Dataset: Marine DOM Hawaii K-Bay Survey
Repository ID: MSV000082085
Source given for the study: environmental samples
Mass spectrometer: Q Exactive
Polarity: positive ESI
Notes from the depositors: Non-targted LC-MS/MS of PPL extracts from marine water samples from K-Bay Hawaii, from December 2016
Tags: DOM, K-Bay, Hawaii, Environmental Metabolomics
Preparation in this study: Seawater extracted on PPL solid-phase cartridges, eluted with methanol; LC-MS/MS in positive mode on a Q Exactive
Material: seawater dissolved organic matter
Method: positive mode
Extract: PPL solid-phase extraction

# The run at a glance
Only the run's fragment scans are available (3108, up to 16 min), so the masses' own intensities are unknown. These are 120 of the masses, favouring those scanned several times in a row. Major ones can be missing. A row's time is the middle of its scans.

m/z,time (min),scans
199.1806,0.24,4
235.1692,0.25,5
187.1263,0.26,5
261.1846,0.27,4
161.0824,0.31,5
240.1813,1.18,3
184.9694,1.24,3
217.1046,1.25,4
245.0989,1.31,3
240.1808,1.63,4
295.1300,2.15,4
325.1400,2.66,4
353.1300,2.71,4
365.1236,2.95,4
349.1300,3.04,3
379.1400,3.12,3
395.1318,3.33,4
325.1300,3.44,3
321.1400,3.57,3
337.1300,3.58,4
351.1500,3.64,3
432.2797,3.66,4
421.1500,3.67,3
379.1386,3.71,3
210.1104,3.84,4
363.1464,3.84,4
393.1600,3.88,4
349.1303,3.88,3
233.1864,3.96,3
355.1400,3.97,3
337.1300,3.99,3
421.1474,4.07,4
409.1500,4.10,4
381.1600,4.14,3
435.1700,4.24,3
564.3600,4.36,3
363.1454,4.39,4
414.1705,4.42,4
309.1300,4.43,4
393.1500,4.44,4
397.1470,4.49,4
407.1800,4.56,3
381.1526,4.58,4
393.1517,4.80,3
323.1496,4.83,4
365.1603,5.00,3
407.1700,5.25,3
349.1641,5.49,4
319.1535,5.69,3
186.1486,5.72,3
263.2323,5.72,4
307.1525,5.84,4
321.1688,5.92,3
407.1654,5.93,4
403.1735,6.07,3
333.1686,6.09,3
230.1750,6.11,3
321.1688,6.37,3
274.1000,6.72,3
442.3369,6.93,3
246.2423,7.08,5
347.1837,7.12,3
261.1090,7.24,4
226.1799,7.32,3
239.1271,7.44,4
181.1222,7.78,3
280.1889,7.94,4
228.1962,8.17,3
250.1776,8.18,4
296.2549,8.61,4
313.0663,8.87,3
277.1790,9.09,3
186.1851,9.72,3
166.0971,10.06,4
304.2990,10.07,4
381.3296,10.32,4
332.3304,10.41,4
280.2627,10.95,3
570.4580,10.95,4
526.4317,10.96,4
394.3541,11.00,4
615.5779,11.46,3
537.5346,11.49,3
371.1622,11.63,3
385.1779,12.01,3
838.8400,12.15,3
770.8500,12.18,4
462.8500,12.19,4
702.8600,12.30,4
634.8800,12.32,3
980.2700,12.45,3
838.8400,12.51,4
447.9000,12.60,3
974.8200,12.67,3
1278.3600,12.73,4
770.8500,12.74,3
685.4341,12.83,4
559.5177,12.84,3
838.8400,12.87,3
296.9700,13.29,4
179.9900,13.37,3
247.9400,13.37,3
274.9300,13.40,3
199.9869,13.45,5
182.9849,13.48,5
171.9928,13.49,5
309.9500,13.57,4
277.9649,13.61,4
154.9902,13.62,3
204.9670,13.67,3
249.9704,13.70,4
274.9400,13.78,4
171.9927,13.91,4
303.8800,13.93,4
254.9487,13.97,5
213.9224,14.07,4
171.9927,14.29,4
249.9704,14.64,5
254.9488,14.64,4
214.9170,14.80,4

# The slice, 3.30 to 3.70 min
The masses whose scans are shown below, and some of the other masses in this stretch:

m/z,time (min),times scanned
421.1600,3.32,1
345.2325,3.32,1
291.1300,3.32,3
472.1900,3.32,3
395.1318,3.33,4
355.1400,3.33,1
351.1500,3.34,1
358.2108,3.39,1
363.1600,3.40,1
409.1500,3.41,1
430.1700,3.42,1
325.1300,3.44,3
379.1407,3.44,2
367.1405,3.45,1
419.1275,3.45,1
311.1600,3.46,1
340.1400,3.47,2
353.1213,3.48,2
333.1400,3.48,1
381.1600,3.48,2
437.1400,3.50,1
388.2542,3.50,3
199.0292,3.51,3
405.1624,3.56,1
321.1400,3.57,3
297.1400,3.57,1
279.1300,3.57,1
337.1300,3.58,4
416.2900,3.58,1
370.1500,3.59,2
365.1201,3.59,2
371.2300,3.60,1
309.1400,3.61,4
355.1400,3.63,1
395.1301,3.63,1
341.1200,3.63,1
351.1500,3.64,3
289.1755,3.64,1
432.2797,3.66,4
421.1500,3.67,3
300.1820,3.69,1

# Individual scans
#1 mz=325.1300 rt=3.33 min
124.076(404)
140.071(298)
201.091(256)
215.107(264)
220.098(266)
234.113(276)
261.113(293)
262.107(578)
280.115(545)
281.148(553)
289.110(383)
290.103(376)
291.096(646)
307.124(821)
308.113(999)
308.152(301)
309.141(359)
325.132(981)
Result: Reads as calcium adduct ion (CaC13H26O5Na+).

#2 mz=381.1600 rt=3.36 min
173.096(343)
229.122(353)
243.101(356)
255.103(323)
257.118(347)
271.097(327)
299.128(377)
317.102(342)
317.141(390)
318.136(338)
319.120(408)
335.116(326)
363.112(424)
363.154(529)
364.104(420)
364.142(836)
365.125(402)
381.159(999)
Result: Reads as calcium adduct ion (CaC18H30N2O2Cl+).

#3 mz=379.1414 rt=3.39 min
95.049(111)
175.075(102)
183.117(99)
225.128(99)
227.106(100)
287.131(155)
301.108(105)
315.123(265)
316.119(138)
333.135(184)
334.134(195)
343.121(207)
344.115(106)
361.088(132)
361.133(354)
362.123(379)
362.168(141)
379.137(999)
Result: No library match. No formula scored well. Mass differences fit H2O to 361.133, 2 H2O to 343.121, CH2O2 to 333.135.

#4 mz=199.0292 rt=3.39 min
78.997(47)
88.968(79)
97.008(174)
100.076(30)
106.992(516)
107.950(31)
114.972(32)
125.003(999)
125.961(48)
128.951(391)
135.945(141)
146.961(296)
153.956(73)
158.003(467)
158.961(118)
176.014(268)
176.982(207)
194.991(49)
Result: Likely inorganic or metal-containing ion. A better scan would help confirm this.

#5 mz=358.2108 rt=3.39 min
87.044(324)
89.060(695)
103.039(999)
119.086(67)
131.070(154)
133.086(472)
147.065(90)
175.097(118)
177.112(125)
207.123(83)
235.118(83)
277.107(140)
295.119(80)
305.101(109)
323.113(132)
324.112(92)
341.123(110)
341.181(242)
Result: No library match. No formula scored well. Small ions: 119.086 C9H11+, 103.039 C4H7O3+, 89.060 C4H9O2+, 87.044 C4H7O2+. Commonly read as 89.060 (polyethylene glycol unit), though other structures fit.

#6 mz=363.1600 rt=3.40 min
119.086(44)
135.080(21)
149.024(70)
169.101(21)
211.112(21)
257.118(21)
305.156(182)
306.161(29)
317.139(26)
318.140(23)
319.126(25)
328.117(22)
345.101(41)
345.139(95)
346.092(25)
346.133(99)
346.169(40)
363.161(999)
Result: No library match. No formula scored well. Mass differences fit NH3 to 346.133, CH3NO to 318.140. Small ions: 169.101 C13H13+, 119.086 C9H11+.

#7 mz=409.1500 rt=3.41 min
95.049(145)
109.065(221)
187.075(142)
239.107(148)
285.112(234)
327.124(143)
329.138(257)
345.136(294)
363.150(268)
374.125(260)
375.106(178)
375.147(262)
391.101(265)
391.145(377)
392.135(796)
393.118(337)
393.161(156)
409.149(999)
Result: Best ion formula, uncertain: C20H25O9+. Likely class: Prenol lipids.
Peak formulas, by exact mass: 409.149 C20H25O9+ (precursor) | 393.118 C19H21O9+ | 375.106 C19H19O8+ | 329.138 C19H21O5+ | 327.124 C19H19O5+ | 285.112 C17H17O4+ | 239.107 C16H15O2+ | 187.075 C12H11O2+ | 109.065 C7H9O+ | 95.049 C6H7O+

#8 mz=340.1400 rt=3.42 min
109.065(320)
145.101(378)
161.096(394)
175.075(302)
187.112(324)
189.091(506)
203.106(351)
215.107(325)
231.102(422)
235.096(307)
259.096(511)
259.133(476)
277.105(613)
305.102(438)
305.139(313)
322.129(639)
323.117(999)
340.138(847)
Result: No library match. No formula scored well. Mass differences fit H2O to 322.129, H2O + NH3 to 305.102. Small ions: 145.101 C11H13+.

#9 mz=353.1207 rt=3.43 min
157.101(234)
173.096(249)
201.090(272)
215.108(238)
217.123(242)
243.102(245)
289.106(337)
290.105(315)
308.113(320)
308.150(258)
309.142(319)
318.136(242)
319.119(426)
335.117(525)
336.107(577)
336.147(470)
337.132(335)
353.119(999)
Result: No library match. No formula scored well. Mass differences fit CH2O2 + H2O to 289.106. Small ions: 157.101 C12H13+.

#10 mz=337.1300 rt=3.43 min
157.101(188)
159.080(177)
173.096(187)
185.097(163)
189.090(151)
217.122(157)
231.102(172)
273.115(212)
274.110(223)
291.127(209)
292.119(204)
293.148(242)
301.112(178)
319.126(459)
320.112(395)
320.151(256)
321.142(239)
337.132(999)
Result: Reads as calcium adduct ion (CaC14H23N3O4+). A better scan would help confirm this.

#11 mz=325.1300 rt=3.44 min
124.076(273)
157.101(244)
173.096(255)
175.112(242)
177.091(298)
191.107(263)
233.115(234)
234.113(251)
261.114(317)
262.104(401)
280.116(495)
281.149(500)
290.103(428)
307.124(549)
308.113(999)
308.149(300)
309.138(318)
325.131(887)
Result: Reads as calcium adduct ion (CaC13H23N3O4+).

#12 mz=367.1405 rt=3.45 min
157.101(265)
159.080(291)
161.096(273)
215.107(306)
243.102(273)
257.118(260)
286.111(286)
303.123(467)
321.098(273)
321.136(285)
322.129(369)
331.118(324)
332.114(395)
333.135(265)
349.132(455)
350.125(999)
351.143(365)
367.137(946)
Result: Likely metal adduct ion.

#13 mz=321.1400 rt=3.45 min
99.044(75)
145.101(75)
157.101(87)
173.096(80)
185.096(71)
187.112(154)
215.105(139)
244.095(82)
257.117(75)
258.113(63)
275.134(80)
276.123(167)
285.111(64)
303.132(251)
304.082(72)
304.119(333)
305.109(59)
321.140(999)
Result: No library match. No formula scored well. Mass differences fit CH2O2 to 275.134. Small ions: 157.101 C12H13+.

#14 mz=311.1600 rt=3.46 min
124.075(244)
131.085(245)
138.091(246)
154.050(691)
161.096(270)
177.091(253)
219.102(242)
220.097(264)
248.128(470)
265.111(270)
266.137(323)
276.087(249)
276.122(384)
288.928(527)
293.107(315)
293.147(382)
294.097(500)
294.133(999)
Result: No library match. No formula scored well. Mass differences fit NH3 to 294.133, H2O + NH3 to 276.122, C3H9NO2 to 220.097. Small ions: 131.085 C10H11+.

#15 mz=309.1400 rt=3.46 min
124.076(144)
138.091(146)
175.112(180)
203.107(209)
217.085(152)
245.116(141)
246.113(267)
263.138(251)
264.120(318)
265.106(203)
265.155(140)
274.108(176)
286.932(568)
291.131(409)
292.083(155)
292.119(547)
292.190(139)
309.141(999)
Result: Reads as calcium adduct ion (CaC12H29O4S+).

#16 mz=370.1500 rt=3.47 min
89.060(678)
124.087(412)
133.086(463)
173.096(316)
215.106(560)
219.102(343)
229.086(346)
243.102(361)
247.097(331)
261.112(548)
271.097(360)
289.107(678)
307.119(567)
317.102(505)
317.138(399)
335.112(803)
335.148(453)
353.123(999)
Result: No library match. Tentative formulas, best first: C17H24NO8+ 0.70. If C17H24NO8+: fragments: 353.123 C17H21O8+, 335.112 C17H19O7+, 317.102 C17H17O6+, 307.119 C16H19O6+, 289.107 C16H17O5+, 271.097 C16H15O4+, 261.112 C15H17O4+, 247.097 C14H15O4+, 243.102 C15H15O3+, 229.086 C14H13O3+, 219.102 C13H15O3+, 215.106 C14H15O2+, 173.096 C12H13O+, 133.086 C6H13O3+, 89.060 C4H9O2+. Mass differences fit NH3 to 353.123, H2O + NH3 to 335.112.

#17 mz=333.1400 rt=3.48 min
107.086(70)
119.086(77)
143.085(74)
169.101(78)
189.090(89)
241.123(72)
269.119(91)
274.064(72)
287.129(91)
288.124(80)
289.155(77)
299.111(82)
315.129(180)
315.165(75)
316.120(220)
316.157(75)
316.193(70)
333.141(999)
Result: Best ion formula, uncertain: C15H22N2NaO5+. Another ion of the same compound would help confirm this.
Peak formulas, by exact mass: 333.141 C15H22N2NaO5+ (precursor) | 169.101 C13H13+ | 143.085 C11H11+ | 119.086 C9H11+ | 107.086 C8H11+

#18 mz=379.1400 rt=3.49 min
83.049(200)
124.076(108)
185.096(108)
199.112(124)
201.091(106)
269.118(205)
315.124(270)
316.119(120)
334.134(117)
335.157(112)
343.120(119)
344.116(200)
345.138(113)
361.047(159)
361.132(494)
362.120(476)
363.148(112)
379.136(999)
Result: Best ion formula, uncertain: C19H23O8+. A better scan would help confirm this.

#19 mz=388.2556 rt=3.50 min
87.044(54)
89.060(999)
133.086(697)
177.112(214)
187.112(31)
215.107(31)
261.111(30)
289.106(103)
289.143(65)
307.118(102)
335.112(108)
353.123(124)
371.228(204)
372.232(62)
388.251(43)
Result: [M+NH4]+ of C16H34O9, probably Octaethylene glycol, OCCOCCOCCOCCOCCOCCOCCOCCO. Likely class: Organooxygen compounds.
Structure candidates for C16H34O9 [M+NH4]+, most likely first: Octaethylene glycol, OCCOCCOCCOCCOCCOCCOCCOCCO, p=0.88 | not listed, p=0.12
Peak formulas, by exact mass: 388.251 C16H38NO9+ (precursor) | 371.228 C16H35O9+ | 177.112 C8H17O4+ | 133.086 C6H13O3+ | 89.060 C4H9O2+ | 87.044 C4H7O2+

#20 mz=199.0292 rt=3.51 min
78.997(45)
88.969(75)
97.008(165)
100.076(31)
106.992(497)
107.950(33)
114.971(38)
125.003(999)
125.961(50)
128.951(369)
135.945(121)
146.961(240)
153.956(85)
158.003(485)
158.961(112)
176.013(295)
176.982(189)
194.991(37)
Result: Likely inorganic or metal-containing ion. A better scan would help confirm this.

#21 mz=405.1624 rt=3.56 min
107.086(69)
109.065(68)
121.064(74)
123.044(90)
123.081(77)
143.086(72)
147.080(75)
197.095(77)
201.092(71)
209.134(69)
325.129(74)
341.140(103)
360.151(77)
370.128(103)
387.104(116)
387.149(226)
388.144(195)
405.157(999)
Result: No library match. No formula scored well. Mass differences fit H2O + NH3 to 370.128. Small ions: 143.086 C11H11+, 123.044 C7H7O2+, 107.086 C8H11+.

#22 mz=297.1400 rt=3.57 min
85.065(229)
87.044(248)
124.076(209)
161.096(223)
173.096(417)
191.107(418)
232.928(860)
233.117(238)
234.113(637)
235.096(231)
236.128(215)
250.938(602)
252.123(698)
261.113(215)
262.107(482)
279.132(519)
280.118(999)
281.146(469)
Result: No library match. No formula scored well. Small ions: 87.044 C4H7O2+.

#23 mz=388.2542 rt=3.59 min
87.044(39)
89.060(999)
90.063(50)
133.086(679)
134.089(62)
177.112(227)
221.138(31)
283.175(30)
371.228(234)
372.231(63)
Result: [M+NH4]+ of C16H34O9, probably Octaethylene glycol, OCCOCCOCCOCCOCCOCCOCCOCCO. Likely class: Organooxygen compounds.
Structure candidates for C16H34O9 [M+NH4]+, most likely first: Octaethylene glycol, OCCOCCOCCOCCOCCOCCOCCOCCO, p=0.90 | not listed, p=0.10
Peak formulas, by exact mass: 371.228 C16H35O9+ | 177.112 C8H17O4+ | 133.086 C6H13O3+ | 89.060 C4H9O2+

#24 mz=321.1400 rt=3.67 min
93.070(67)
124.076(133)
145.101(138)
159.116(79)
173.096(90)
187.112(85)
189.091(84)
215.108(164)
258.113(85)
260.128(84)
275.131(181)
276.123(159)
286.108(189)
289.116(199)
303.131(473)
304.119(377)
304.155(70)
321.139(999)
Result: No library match. No formula scored well. Mass differences fit H2O to 303.131. Small ions: 93.070 C7H9+.

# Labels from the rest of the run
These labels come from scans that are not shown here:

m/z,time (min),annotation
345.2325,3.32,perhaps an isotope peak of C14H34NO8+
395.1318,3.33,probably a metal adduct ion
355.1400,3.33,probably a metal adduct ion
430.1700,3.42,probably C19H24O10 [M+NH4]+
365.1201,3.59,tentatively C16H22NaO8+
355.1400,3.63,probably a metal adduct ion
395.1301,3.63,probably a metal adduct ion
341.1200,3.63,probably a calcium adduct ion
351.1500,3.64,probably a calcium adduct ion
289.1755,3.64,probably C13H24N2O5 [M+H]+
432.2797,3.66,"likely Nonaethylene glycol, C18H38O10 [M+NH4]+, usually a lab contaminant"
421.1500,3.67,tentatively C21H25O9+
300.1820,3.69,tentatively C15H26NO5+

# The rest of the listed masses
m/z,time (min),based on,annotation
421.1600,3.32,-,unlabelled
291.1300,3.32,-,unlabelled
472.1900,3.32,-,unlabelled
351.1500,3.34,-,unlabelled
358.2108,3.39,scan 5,unlabelled
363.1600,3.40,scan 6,unlabelled
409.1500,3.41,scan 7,tentatively C20H25O9+
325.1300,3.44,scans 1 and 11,probably a calcium adduct ion
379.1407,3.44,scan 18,tentatively C19H23O8+
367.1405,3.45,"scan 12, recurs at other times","probably a metal adduct ion (perhaps background, or a peak's tail)"
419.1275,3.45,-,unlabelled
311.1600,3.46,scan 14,unlabelled
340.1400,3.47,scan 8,unlabelled
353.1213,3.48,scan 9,unlabelled
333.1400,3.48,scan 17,tentatively C15H22N2NaO5+
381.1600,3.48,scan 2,probably a calcium adduct ion
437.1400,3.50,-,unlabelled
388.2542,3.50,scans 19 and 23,"likely Octaethylene glycol, C16H34O9 [M+NH4]+, usually a lab contaminant"
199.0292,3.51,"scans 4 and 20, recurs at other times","probably an inorganic or metal-containing ion (perhaps background, or a peak's tail)"
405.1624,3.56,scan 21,unlabelled
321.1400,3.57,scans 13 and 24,unlabelled
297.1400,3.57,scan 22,unlabelled
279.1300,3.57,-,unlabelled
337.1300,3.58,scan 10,probably a calcium adduct ion
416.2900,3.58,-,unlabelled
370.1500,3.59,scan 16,unlabelled
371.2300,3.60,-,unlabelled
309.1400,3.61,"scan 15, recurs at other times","probably a calcium adduct ion (perhaps background, or a peak's tail)"